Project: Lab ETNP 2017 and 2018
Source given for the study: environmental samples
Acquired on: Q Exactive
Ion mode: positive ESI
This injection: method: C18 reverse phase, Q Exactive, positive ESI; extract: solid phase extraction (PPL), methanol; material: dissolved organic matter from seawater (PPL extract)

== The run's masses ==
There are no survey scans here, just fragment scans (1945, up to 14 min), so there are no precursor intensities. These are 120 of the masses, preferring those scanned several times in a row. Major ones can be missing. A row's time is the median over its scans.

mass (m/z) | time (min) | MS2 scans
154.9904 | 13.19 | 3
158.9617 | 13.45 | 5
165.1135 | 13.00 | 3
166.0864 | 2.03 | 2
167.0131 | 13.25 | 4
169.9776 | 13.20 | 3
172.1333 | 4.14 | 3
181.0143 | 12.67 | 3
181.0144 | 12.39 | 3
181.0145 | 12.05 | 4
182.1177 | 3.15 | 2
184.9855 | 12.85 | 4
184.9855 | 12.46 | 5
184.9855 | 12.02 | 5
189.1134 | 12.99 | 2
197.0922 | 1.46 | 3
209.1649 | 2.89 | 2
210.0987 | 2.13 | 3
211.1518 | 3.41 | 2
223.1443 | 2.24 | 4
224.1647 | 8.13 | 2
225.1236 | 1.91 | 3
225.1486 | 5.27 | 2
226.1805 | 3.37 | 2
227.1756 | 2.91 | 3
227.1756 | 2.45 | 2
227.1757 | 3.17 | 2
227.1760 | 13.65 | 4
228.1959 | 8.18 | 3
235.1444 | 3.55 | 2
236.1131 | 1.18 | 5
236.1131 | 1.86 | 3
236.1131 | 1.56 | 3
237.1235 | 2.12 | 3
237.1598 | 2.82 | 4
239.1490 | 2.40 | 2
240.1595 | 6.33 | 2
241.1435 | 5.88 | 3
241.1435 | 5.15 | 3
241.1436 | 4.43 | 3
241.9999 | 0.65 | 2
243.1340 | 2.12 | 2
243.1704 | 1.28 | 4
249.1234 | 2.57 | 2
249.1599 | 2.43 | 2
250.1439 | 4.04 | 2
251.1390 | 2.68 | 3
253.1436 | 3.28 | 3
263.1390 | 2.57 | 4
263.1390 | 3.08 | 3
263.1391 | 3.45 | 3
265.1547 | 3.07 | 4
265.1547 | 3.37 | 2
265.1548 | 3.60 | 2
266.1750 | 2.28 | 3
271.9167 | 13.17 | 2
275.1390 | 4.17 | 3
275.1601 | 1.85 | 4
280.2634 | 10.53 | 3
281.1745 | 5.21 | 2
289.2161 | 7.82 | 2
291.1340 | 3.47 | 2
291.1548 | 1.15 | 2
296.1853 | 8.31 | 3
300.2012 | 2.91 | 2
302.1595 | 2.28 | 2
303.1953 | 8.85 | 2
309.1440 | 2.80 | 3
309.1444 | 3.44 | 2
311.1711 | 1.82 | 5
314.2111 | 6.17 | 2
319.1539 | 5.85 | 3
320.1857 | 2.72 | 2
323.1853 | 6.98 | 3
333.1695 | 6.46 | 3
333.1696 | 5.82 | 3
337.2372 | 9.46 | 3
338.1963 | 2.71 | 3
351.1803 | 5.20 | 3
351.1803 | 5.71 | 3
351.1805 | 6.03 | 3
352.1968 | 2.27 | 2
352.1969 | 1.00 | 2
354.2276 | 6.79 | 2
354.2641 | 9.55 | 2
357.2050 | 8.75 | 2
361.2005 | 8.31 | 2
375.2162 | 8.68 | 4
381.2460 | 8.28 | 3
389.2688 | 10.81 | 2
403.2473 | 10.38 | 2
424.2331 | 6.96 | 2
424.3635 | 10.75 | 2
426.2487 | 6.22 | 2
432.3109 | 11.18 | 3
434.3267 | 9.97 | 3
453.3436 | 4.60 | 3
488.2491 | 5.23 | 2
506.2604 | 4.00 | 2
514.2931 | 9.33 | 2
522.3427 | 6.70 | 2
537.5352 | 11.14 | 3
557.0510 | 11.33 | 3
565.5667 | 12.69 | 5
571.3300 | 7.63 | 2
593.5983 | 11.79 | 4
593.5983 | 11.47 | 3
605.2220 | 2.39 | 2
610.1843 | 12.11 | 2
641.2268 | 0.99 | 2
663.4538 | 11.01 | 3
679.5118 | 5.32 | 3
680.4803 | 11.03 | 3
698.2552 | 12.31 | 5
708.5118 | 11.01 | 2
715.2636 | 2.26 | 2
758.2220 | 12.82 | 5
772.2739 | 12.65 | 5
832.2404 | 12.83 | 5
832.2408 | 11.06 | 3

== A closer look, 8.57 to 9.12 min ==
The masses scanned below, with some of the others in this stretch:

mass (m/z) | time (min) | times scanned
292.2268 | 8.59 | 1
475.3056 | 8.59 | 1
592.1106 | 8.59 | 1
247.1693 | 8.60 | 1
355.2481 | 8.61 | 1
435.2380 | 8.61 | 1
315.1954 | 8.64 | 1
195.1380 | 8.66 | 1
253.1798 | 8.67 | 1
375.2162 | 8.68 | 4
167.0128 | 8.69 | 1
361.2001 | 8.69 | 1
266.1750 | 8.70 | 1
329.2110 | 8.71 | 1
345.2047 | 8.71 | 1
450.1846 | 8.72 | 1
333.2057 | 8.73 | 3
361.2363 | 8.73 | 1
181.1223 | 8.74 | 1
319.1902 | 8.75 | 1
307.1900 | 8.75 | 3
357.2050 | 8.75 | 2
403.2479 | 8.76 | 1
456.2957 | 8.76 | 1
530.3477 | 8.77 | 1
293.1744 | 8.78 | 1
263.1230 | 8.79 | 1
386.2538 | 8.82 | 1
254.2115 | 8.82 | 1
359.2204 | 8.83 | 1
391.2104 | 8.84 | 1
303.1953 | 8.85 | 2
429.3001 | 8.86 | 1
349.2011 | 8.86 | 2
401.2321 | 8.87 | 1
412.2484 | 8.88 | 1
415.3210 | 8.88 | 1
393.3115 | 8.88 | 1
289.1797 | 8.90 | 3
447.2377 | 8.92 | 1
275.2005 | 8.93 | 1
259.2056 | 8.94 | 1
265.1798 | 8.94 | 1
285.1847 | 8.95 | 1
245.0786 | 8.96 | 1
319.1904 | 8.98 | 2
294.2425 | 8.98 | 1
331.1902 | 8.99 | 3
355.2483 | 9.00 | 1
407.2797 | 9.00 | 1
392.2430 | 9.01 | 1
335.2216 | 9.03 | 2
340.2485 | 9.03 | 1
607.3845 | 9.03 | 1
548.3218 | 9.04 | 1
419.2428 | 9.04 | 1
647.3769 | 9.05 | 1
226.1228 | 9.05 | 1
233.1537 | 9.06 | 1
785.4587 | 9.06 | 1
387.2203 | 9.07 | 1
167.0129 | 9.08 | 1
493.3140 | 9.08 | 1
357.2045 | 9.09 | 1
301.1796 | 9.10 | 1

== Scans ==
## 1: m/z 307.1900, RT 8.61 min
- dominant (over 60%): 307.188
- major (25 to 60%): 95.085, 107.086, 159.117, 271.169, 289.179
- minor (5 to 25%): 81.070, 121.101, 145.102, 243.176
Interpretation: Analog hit: 12,15-dihydroxy-7-methyl-8-oxabicyclo[11.3.0]hexadeca-2,10-dien-9-one | CC1CCCC=CC2CC(O)CC2C(O)C=CC(=O)O1 | [M+H-H2O]+ | delta +44.0262 | +C2H4O. Ion formula C18H27O4+. The link is tentative.
Annotated peaks:
- 81.070 = C6H9+
- 95.085 = C7H11+
- 107.086 = C8H11+
- 271.169 = C18H23O2+ (2 H2O lost)
- 289.179 = C18H25O3+ (H2O lost)
- 307.188 = C18H27O4+ precursor

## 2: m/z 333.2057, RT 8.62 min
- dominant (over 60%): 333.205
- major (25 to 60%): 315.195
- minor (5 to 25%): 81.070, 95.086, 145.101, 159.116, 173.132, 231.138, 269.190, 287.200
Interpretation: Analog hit: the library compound | CC1CCC2(CO)C(C(=O)O)=CCCC2C1(C)CCC(CO)CCO | [M+H-2H2O]+ | delta +13.9793 | +O -H2. Ion formula C20H29O4+. Treat the relationship as a lead only.
Annotated peaks:
- 81.070 = C6H9+
- 95.086 = C7H11+
- 173.132 = C13H17+ (C7H12O4 lost)
- 269.190 = C19H25O+ (CH2O2 + H2O lost)
- 287.200 = C19H27O2+ (CH2O2 lost)
- 315.195 = C20H27O3+ (H2O lost)
- 333.205 = C20H29O4+ precursor

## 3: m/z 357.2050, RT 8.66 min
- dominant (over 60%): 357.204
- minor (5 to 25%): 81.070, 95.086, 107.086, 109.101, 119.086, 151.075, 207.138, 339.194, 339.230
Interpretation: Tentative composition C22H29O4+. This ion alone may not settle the call. Confidence 0.82.
Annotated peaks:
- 81.070 = C6H9+
- 95.086 = C7H11+
- 107.086 = C8H11+
- 109.101 = C8H13+
- 119.086 = C9H11+
- 151.075 = C9H11O2+
- 207.138 = C13H19O2+ (C9H10O2 lost)
- 339.194 = C22H27O3+ (H2O lost)
- 357.204 = C22H29O4+ precursor

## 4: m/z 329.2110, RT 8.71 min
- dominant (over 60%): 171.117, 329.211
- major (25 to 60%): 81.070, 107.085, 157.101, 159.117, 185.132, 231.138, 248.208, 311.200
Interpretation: Composition C21H29O3+; not identified further. Confidence 0.98.
Annotated peaks:
- 81.070 = C6H9+
- 107.085 = C8H11+
- 157.101 = C12H13+ (C9H16O3 lost)
- 171.117 = C13H15+ (C8H14O3 lost)
- 185.132 = C14H17+ (C7H12O3 lost)
- 231.138 = C15H19O2+ (C6H10O lost)
- 311.200 = C21H27O2+ (H2O lost)
- 329.211 = C21H29O3+ precursor

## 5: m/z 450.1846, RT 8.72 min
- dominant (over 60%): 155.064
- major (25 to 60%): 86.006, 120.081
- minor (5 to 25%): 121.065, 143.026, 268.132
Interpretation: Small ions: 121.065 C8H9O+, 120.081 C8H10N+. Commonly read as 120.081 (phenylalanine immonium), though other structures fit. Formula candidates: C25H28N3O3S+ 0.45. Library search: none.

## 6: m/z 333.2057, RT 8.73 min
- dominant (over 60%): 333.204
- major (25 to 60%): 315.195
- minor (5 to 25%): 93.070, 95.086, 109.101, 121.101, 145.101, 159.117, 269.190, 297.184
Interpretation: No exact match. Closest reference: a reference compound, CC1CCC2(CO)C(C(=O)O)=CCCC2C1(C)CCC(CO)CCO ([M+H-2H2O]+ 319.2268), shifted by +13.9793 (+O -H2). That gives C20H29O4+. The scaffold is a hypothesis.
Annotated peaks:
- 93.070 = C7H9+
- 95.086 = C7H11+
- 109.101 = C8H13+
- 269.190 = C19H25O+ (CH2O2 + H2O lost)
- 297.184 = C20H25O2+ (2 H2O lost)
- 315.195 = C20H27O3+ (H2O lost)
- 333.204 = C20H29O4+ precursor

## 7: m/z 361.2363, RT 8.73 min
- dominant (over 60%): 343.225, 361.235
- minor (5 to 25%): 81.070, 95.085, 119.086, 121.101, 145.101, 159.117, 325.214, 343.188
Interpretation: Tentative composition C22H33O4+.

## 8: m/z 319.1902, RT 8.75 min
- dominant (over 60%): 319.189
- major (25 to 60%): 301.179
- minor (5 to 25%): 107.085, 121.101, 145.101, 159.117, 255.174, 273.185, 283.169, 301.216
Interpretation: Composition C19H27O4+; not identified further. Confidence 0.99.
Annotated peaks:
- 107.085 = C8H11+
- 255.174 = C18H23O+ (CH2O2 + H2O lost)
- 273.185 = C18H25O2+ (CH2O2 lost)
- 283.169 = C19H23O2+ (2 H2O lost)
- 301.179 = C19H25O3+ (H2O lost)
- 319.189 = C19H27O4+ precursor

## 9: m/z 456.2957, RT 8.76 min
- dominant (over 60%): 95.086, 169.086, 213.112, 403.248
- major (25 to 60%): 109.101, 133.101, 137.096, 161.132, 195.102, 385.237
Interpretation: Likely formula C24H38O7 ([M+NH4]+, ion C24H42NO7+). Confidence 0.98.
Annotated peaks:
- 95.086 = C7H11+
- 109.101 = C8H13+
- 137.096 = C9H13O+
- 161.132 = C12H17+
- 169.086 = C9H13O3+
- 195.102 = C11H15O3+
- 213.112 = C11H17O4+
- 385.237 = C24H33O4+
- 403.248 = C24H35O5+ (2 H2O + NH3 lost)

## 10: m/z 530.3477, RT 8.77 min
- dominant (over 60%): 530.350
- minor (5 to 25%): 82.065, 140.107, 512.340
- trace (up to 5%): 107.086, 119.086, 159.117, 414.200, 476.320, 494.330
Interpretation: Tentative composition C31H48NO6+. Confidence 0.81.
Annotated peaks:
- 82.065 = C5H8N+
- 107.086 = C8H11+
- 119.086 = C9H11+
- 140.107 = C8H14NO+
- 530.350 = C31H48NO6+ precursor

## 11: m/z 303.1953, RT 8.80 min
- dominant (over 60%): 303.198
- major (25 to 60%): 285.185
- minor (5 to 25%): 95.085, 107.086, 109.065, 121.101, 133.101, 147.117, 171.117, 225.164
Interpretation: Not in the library, but it fragments like Rupestonic acid (C=C(C(=O)O)C1CCC(C)C2CC(=O)C(C)=C2C1) offset by +54.0470 = +C4H6. Ion C19H27O3+, neutral C19H26O3. The scaffold is a hypothesis.
Annotated peaks:
- 95.085 = C7H11+
- 107.086 = C8H11+ (C11H16O3 lost)
- 109.065 = C7H9O+ (C12H18O2 lost)
- 147.117 = C11H15+ (C8H12O3 lost)
- 171.117 = C13H15+ (C6H12O3 lost)
- 225.164 = C17H21+ (C2H6O3 lost)
- 285.185 = C19H25O2+ (H2O lost)
- 303.198 = C19H27O3+ precursor

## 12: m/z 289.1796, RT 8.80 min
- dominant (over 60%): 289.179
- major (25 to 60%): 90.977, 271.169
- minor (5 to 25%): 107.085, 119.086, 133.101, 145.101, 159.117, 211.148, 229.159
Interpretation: Composition C18H25O3+; not identified further. Confidence 1.00.
Annotated peaks:
- 107.085 = C8H11+ (C10H14O3 lost)
- 119.086 = C9H11+ (C9H14O3 lost)
- 211.148 = C16H19+ (C2H6O3 lost)
- 229.159 = C16H21O+ (C2H4O2 lost)
- 271.169 = C18H23O2+ (H2O lost)
- 289.179 = C18H25O3+ precursor

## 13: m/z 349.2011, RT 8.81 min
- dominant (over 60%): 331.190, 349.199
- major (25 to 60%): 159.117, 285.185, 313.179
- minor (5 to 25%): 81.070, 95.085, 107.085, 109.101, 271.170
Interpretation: Likely formula C20H28O5 ([M+H]+, ion C20H29O5+). Confidence 0.86.
Annotated peaks:
- 81.070 = C6H9+
- 95.085 = C7H11+
- 107.085 = C8H11+
- 109.101 = C8H13+
- 271.170 = C18H23O2+ (C2H6O3 lost)
- 285.185 = C19H25O2+ (CH2O2 + H2O lost)
- 313.179 = C20H25O3+ (2 H2O lost)
- 331.190 = C20H27O4+ (H2O lost)
- 349.199 = C20H29O5+ precursor

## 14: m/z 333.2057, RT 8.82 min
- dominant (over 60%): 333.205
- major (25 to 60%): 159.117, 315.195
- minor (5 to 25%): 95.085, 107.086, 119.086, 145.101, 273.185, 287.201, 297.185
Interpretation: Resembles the [M+H]+ spectrum of 3,8,12,16-tetramethyl-7,18-dioxatricyclo[13.3.0.06,8]octadeca-2,11,15-trien-17-one (CC1=CCCC2(C)OC2CCC(C)=CC2OC(=O)C(C)=C2CC1, m/z 317.2111); the precursor differs by +O. Ion C20H29O4+, neutral C20H28O4. The scaffold is a hypothesis.
Annotated peaks:
- 95.085 = C7H11+
- 107.086 = C8H11+
- 119.086 = C9H11+
- 273.185 = C18H25O2+ (C2H4O2 lost)
- 287.201 = C19H27O2+ (CH2O2 lost)
- 297.185 = C20H25O2+ (2 H2O lost)
- 315.195 = C20H27O3+ (H2O lost)
- 333.205 = C20H29O4+ precursor

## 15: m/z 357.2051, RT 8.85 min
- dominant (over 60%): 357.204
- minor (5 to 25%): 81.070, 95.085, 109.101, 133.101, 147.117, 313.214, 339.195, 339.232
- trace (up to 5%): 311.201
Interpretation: Tentative composition C22H29O4+. This ion alone may not settle the call. Confidence 0.87.
Annotated peaks:
- 81.070 = C6H9+
- 95.085 = C7H11+
- 109.101 = C8H13+
- 147.117 = C11H15+
- 311.201 = C21H27O2+ (CH2O2 lost)
- 339.195 = C22H27O3+ (H2O lost)
- 357.204 = C22H29O4+ precursor

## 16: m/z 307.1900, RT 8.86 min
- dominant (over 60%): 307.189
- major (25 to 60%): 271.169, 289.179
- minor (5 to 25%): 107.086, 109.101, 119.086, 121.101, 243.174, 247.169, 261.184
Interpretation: Composition C18H27O4+; not identified further. Confidence 1.00.
Annotated peaks:
- 107.086 = C8H11+
- 109.101 = C8H13+ (C10H14O4 lost)
- 119.086 = C9H11+ (C9H16O4 lost)
- 243.174 = C17H23O+ (CH2O2 + H2O lost)
- 247.169 = C16H23O2+ (C2H4O2 lost)
- 261.184 = C17H25O2+ (CH2O2 lost)
- 271.169 = C18H23O2+ (2 H2O lost)
- 289.179 = C18H25O3+ (H2O lost)
- 307.189 = C18H27O4+ precursor

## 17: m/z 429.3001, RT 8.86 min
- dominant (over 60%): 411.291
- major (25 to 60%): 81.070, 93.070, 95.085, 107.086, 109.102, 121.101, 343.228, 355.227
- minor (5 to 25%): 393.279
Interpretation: Composition C27H41O4+; not identified further. Confidence 1.00.
Annotated peaks:
- 81.070 = C6H9+
- 93.070 = C7H9+
- 95.085 = C7H11+
- 107.086 = C8H11+
- 109.102 = C8H13+
- 343.228 = C22H31O3+ (C5H10O lost)
- 355.227 = C23H31O3+ (C4H10O lost)
- 393.279 = C27H37O2+ (2 H2O lost)
- 411.291 = C27H39O3+ (H2O lost)

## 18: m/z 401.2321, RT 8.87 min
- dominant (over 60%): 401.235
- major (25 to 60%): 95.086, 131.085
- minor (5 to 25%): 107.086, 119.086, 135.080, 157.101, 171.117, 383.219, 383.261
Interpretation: Small ions: 171.117 C13H15+, 157.101 C12H13+, 135.080 C9H11O+, 131.085 C10H11+, 119.086 C9H11+, 107.086 C8H11+, 95.086 C7H11+. Formula: undetermined. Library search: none.

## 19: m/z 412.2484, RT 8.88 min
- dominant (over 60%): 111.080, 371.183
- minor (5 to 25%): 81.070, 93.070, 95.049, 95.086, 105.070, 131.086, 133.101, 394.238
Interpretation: Tentative composition C25H34NO4+. Confidence 0.79.
Annotated peaks:
- 81.070 = C6H9+
- 93.070 = C7H9+
- 95.049 = C6H7O+
- 95.086 = C7H11+
- 105.070 = C8H9+
- 111.080 = C7H11O+
- 131.086 = C10H11+
- 394.238 = C25H32NO3+ (H2O lost)

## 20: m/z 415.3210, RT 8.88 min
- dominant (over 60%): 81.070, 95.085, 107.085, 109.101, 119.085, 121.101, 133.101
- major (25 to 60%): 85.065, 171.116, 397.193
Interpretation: Composition C27H43O3+; not identified further. Confidence 1.00.
Annotated peaks:
- 81.070 = C6H9+
- 85.065 = C5H9O+
- 95.085 = C7H11+
- 107.085 = C8H11+
- 109.101 = C8H13+
- 119.085 = C9H11+
- 171.116 = C13H15+

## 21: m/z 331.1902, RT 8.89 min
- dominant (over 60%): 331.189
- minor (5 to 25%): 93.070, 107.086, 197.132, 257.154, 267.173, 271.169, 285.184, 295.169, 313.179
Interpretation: Composition C20H27O4+; not identified further. Confidence 1.00.
Annotated peaks:
- 93.070 = C7H9+
- 107.086 = C8H11+
- 197.132 = C15H17+ (C5H10O4 lost)
- 257.154 = C17H21O2+ (C3H6O2 lost)
- 271.169 = C18H23O2+ (C2H4O2 lost)
- 285.184 = C19H25O2+ (CH2O2 lost)
- 295.169 = C20H23O2+ (2 H2O lost)
- 313.179 = C20H25O3+ (H2O lost)
- 331.189 = C20H27O4+ precursor

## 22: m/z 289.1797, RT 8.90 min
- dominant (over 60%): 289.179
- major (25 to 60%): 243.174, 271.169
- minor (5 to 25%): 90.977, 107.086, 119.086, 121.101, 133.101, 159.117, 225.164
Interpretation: Composition C18H25O3+; not identified further. Confidence 0.99.
Annotated peaks:
- 107.086 = C8H11+ (C10H14O3 lost)
- 119.086 = C9H11+ (C9H14O3 lost)
- 225.164 = C17H21+ (CH2O2 + H2O lost)
- 243.174 = C17H23O+ (CH2O2 lost)
- 271.169 = C18H23O2+ (H2O lost)
- 289.179 = C18H25O3+ precursor

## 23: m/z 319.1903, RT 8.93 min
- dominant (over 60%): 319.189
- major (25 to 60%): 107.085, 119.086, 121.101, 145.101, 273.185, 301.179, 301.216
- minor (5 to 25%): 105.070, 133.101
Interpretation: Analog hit: (5alpha)-Estrane-3,17-dione | CC12CCC3C4CCC(=O)CC4CCC3C1CCC2=O | [M+H]+ | delta +43.9898 | +CO2. That gives C19H26O4 ([M+H]+). The scaffold is a hypothesis.
Annotated peaks:
- 105.070 = C8H9+
- 107.085 = C8H11+
- 119.086 = C9H11+
- 301.179 = C19H25O3+ (H2O lost)
- 319.189 = C19H27O4+ precursor

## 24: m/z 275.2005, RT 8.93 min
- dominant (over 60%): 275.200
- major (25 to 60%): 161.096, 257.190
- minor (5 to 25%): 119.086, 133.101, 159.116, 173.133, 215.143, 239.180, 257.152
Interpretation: Composition C18H27O2+; not identified further. Confidence 1.00.
Annotated peaks:
- 119.086 = C9H11+ (C9H16O2 lost)
- 161.096 = C11H13O+ (C7H14O lost)
- 173.133 = C13H17+ (C5H10O2 lost)
- 215.143 = C15H19O+ (C3H8O lost)
- 239.180 = C18H23+ (2 H2O lost)
- 257.190 = C18H25O+ (H2O lost)
- 275.200 = C18H27O2+ precursor

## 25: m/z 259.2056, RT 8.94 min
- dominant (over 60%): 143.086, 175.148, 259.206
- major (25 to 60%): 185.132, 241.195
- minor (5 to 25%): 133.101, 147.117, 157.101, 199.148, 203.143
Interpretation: Composition C18H27O+; not identified further. Confidence 1.00.
Annotated peaks:
- 143.086 = C11H11+ (C7H16O lost)
- 147.117 = C11H15+ (C7H12O lost)
- 157.101 = C12H13+ (C6H14O lost)
- 175.148 = C13H19+ (C5H8O lost)
- 185.132 = C14H17+ (C4H10O lost)
- 199.148 = C15H19+ (C3H8O lost)
- 203.143 = C14H19O+ (C4H8 lost)
- 241.195 = C18H25+ (H2O lost)
- 259.206 = C18H27O+ precursor

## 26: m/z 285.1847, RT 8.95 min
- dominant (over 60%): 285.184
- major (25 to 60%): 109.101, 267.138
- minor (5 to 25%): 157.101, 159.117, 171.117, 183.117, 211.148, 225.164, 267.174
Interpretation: Composition C19H25O2+; not identified further. Confidence 0.99.
Annotated peaks:
- 109.101 = C8H13+ (C11H12O2 lost)
- 157.101 = C12H13+ (C7H12O2 lost)
- 171.117 = C13H15+ (C6H10O2 lost)
- 183.117 = C14H15+ (C5H10O2 lost)
- 211.148 = C16H19+ (C3H6O2 lost)
- 225.164 = C17H21+ (C2H4O2 lost)
- 267.174 = C19H23O+ (H2O lost)
- 285.184 = C19H25O2+ precursor

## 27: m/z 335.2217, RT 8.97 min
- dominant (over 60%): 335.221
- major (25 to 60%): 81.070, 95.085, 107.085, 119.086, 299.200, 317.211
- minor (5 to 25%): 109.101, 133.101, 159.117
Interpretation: Composition C20H31O4+; not identified further. Confidence 0.99.
Annotated peaks:
- 81.070 = C6H9+
- 95.085 = C7H11+
- 107.085 = C8H11+
- 109.101 = C8H13+
- 119.086 = C9H11+
- 299.200 = C20H27O2+ (2 H2O lost)
- 317.211 = C20H29O3+ (H2O lost)
- 335.221 = C20H31O4+ precursor

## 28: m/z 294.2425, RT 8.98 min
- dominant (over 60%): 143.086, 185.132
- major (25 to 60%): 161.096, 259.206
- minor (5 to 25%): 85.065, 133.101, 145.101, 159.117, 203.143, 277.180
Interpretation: [M+NH4]+ of C18H28O2; best candidate, uncertain: 19 norandrosterone, CC12CCC3C4CCC(O)CC4CCC3C1CCC2=O. Confidence 0.62.
Annotated peaks:
- 85.065 = C5H9O+
- 143.086 = C11H11+
- 161.096 = C11H13O+
- 259.206 = C18H27O+ (H2O + NH3 lost)
Candidates for C18H28O2 [M+NH4]+, with the chance of each:
- 19 norandrosterone, CC12CCC3C4CCC(O)CC4CCC3C1CCC2=O: 0.62
- CC12CCC3C(CCC4CC(=O)CC43C)C1CCC2O: 0.06
- CC12CCC3C(CCC4(C)C(O)CCC34)C1CCC2=O: 0.06
- CC1(O)CCC2C3CCC4(C)C(=O)CCC4C3CCC21: 0.05
- not listed: 0.21

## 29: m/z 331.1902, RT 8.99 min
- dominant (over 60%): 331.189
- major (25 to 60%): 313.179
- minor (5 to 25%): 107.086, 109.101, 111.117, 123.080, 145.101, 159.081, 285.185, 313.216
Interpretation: Composition C20H27O4+; not identified further. Confidence 1.00.
Annotated peaks:
- 107.086 = C8H11+
- 109.101 = C8H13+
- 111.117 = C8H15+
- 123.080 = C8H11O+
- 159.081 = C11H11O+ (C9H16O3 lost)
- 285.185 = C19H25O2+ (CH2O2 lost)
- 313.179 = C20H25O3+ (H2O lost)
- 331.189 = C20H27O4+ precursor

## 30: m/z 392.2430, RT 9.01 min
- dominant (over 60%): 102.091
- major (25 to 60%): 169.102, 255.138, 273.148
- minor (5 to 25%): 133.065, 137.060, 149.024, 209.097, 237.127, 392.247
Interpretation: Formula candidates: C22H34NO5+ 0.66. Under C22H34NO5+: fragments: 273.148 C17H21O3+, 209.097 C15H13O+, 169.102 C13H13+, 149.024 C8H5O3+, 137.060 C8H9O2+, 133.065 C9H9O+, 102.091 C5H12NO+. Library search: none.

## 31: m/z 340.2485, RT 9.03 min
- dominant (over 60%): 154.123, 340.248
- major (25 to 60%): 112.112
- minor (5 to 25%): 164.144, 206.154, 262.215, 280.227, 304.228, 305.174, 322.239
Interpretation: Composition C19H34NO4+; not identified further. Confidence 0.97.
Annotated peaks:
- 112.112 = C7H14N+
- 154.123 = C9H16NO+ (C10H18O3 lost)
- 164.144 = C11H18N+ (C8H16O4 lost)
- 206.154 = C13H20NO+ (C6H14O3 lost)
- 280.227 = C17H30NO2+ (C2H4O2 lost)
- 304.228 = C19H30NO2+ (2 H2O lost)
- 322.239 = C19H32NO3+ (H2O lost)
- 340.248 = C19H34NO4+ precursor

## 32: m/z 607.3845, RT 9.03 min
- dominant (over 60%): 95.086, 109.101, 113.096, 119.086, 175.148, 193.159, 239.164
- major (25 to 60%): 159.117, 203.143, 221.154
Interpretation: Likely formula C34H54O9 ([M+H]+, ion C34H55O9+). Confidence 0.78.
Annotated peaks:
- 95.086 = C7H11+
- 109.101 = C8H13+
- 113.096 = C7H13O+
- 119.086 = C9H11+
- 175.148 = C13H19+
- 193.159 = C13H21O+
- 203.143 = C14H19O+
- 221.154 = C14H21O2+
- 239.164 = C14H23O3+

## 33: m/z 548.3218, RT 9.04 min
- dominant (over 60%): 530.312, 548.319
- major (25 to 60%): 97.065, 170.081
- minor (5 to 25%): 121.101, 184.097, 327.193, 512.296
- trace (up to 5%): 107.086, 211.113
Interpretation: Composition C30H46NO8+; not identified further. Confidence 0.98.
Annotated peaks:
- 97.065 = C6H9O+
- 107.086 = C8H11+
- 170.081 = C8H12NO3+
- 184.097 = C9H14NO3+
- 530.312 = C30H44NO7+ (H2O lost)
- 548.319 = C30H46NO8+ precursor

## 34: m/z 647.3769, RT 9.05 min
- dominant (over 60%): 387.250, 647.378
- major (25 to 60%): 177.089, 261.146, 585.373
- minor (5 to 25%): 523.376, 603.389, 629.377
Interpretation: Likely formula C34H56O10 ([M+Na]+, ion C34H56NaO10+). Confidence 0.95.
Annotated peaks:
- 177.089 = C9H14NaO2+
- 261.146 = C14H22NaO3+
- 387.250 = C22H36NaO4+
- 523.376 = C32H52NaO4+ (C2H4O6 lost)
- 603.389 = C33H56NaO8+ (CO2 lost)
- 647.378 = C34H56NaO10+ precursor

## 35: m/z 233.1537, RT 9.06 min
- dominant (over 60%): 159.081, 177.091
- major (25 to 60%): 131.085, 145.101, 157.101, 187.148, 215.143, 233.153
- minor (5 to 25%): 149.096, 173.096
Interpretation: Composition C15H21O2+; not identified further. Confidence 1.00.
Annotated peaks:
- 131.085 = C10H11+ (C5H10O2 lost)
- 149.096 = C10H13O+ (C5H8O lost)
- 157.101 = C12H13+ (C3H8O2 lost)
- 159.081 = C11H11O+ (C4H10O lost)
- 173.096 = C12H13O+ (C3H8O lost)
- 177.091 = C11H13O2+ (C4H8 lost)
- 187.148 = C14H19+ (CH2O2 lost)
- 215.143 = C15H19O+ (H2O lost)
- 233.153 = C15H21O2+ precursor

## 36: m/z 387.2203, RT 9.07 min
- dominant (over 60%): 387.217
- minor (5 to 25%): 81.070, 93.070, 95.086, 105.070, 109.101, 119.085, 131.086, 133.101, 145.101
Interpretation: Formula candidates: C20H35O5S+ 0.76. Under C20H35O5S+: assigned product ions: 131.086 C10H11+, 119.085 C9H11+, 109.101 C8H13+, 105.070 C8H9+, 95.086 C7H11+, 93.070 C7H9+, 81.070 C6H9+. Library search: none.

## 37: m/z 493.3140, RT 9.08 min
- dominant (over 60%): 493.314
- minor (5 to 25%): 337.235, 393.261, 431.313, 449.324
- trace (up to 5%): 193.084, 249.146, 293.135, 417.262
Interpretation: Mass differences fit CO2 to 449.324. Formula candidates: C26H46NaO7+ 0.55. If right, neutral C26H46O7, [M+Na]+. Under C26H46NaO7+: assigned ions: 449.324 C25H46NaO5+, 431.313 C25H44NaO4+, 393.261 C21H38NaO5+, 337.235 C18H34NaO4+, 293.135 C14H22NaO5+, 249.146 C13H22NaO3+, 193.084 C9H14NaO3+. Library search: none.

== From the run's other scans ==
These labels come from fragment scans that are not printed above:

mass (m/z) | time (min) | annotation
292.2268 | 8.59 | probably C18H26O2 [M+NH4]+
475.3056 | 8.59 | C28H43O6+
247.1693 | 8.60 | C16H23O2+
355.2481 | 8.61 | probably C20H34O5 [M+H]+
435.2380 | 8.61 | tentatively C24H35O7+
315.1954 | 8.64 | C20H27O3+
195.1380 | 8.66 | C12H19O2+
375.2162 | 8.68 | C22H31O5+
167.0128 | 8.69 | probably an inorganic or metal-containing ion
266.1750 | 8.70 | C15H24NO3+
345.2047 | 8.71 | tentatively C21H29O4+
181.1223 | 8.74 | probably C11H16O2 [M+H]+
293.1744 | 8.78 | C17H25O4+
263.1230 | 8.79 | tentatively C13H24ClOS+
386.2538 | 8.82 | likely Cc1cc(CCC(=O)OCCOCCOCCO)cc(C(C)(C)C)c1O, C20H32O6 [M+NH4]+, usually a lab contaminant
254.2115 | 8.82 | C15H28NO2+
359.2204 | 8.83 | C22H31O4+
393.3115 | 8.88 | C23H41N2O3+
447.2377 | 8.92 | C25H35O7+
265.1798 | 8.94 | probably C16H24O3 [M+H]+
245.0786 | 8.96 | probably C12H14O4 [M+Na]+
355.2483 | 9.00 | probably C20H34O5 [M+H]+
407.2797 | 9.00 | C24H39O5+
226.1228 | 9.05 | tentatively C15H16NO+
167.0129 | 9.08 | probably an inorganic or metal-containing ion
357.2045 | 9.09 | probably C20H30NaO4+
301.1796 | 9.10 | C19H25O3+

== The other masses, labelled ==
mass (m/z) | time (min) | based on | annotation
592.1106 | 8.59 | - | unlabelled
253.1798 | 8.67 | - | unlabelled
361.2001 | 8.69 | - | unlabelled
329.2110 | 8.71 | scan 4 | C21H29O3+
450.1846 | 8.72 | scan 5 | unlabelled
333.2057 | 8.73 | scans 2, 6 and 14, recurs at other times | probably C20H28O4 [M+H]+ (perhaps background, or a peak's tail)
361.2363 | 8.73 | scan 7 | tentatively C22H33O4+
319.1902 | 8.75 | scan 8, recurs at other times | C19H27O4+ (perhaps background, or a peak's tail)
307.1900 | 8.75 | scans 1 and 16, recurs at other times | C18H27O4+ (perhaps background, or a peak's tail)
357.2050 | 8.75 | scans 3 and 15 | tentatively C22H29O4+
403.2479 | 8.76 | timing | probably [M+H-2H2O]+ of the molecule that gives 456.2957 (C24H38O7)
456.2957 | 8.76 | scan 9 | probably C24H38O7 [M+NH4]+
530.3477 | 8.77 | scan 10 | tentatively C31H48NO6+
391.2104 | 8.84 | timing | probably [M+Na]+ of the molecule that gives 386.2538 (likely Cc1cc(CCC(=O)OCCOCCOCCO)cc(C(C)(C)C)c1O), usually a lab contaminant
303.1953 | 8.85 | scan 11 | C19H27O3+
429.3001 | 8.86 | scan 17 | C27H41O4+
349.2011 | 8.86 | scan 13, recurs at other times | probably C20H28O5 [M+H]+ (perhaps background, or a peak's tail)
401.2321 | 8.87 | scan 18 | unlabelled
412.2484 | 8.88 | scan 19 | tentatively C25H34NO4+
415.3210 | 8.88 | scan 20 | C27H43O3+
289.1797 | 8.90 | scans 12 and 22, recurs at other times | C18H25O3+ (perhaps background, or a peak's tail)
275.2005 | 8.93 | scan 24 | C18H27O2+
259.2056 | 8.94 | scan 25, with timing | probably [M+H-H2O]+ of the molecule that gives 294.2425 (tentatively 19 norandrosterone)
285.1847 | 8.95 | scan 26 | C19H25O2+
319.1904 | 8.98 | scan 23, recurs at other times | probably C19H26O4 [M+H]+ (perhaps background, or a peak's tail)
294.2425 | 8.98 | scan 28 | tentatively 19 norandrosterone, C18H28O2 [M+NH4]+
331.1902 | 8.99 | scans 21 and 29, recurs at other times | C20H27O4+ (perhaps background, or a peak's tail)
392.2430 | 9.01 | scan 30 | unlabelled
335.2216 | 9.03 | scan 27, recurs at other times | C20H31O4+ (perhaps background, or a peak's tail)
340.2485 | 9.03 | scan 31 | C19H34NO4+
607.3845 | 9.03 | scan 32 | probably C34H54O9 [M+H]+
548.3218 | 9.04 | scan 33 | C30H46NO8+
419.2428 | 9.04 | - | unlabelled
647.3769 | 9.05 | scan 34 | probably C34H56O10 [M+Na]+
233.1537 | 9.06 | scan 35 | C15H21O2+
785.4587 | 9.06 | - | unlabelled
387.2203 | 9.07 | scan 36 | unlabelled
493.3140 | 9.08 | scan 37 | unlabelled

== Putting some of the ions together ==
- At 8.76 min, 2 masses probably come from one molecule, C24H38O7: 456.2957 [M+NH4]+ and 403.2479 [M+H-2H2O]+.
- At 8.82 min, 2 masses probably come from one molecule, likely Cc1cc(CCC(=O)OCCOCCOCCO)cc(C(C)(C)C)c1O (C20H32O6), usually a lab contaminant: 386.2538 [M+NH4]+ and 391.2104 [M+Na]+.
- At 8.98 min, 2 masses probably come from one molecule, tentatively 19 norandrosterone (C18H28O2): 294.2425 [M+NH4]+ and 259.2056 [M+H-H2O]+.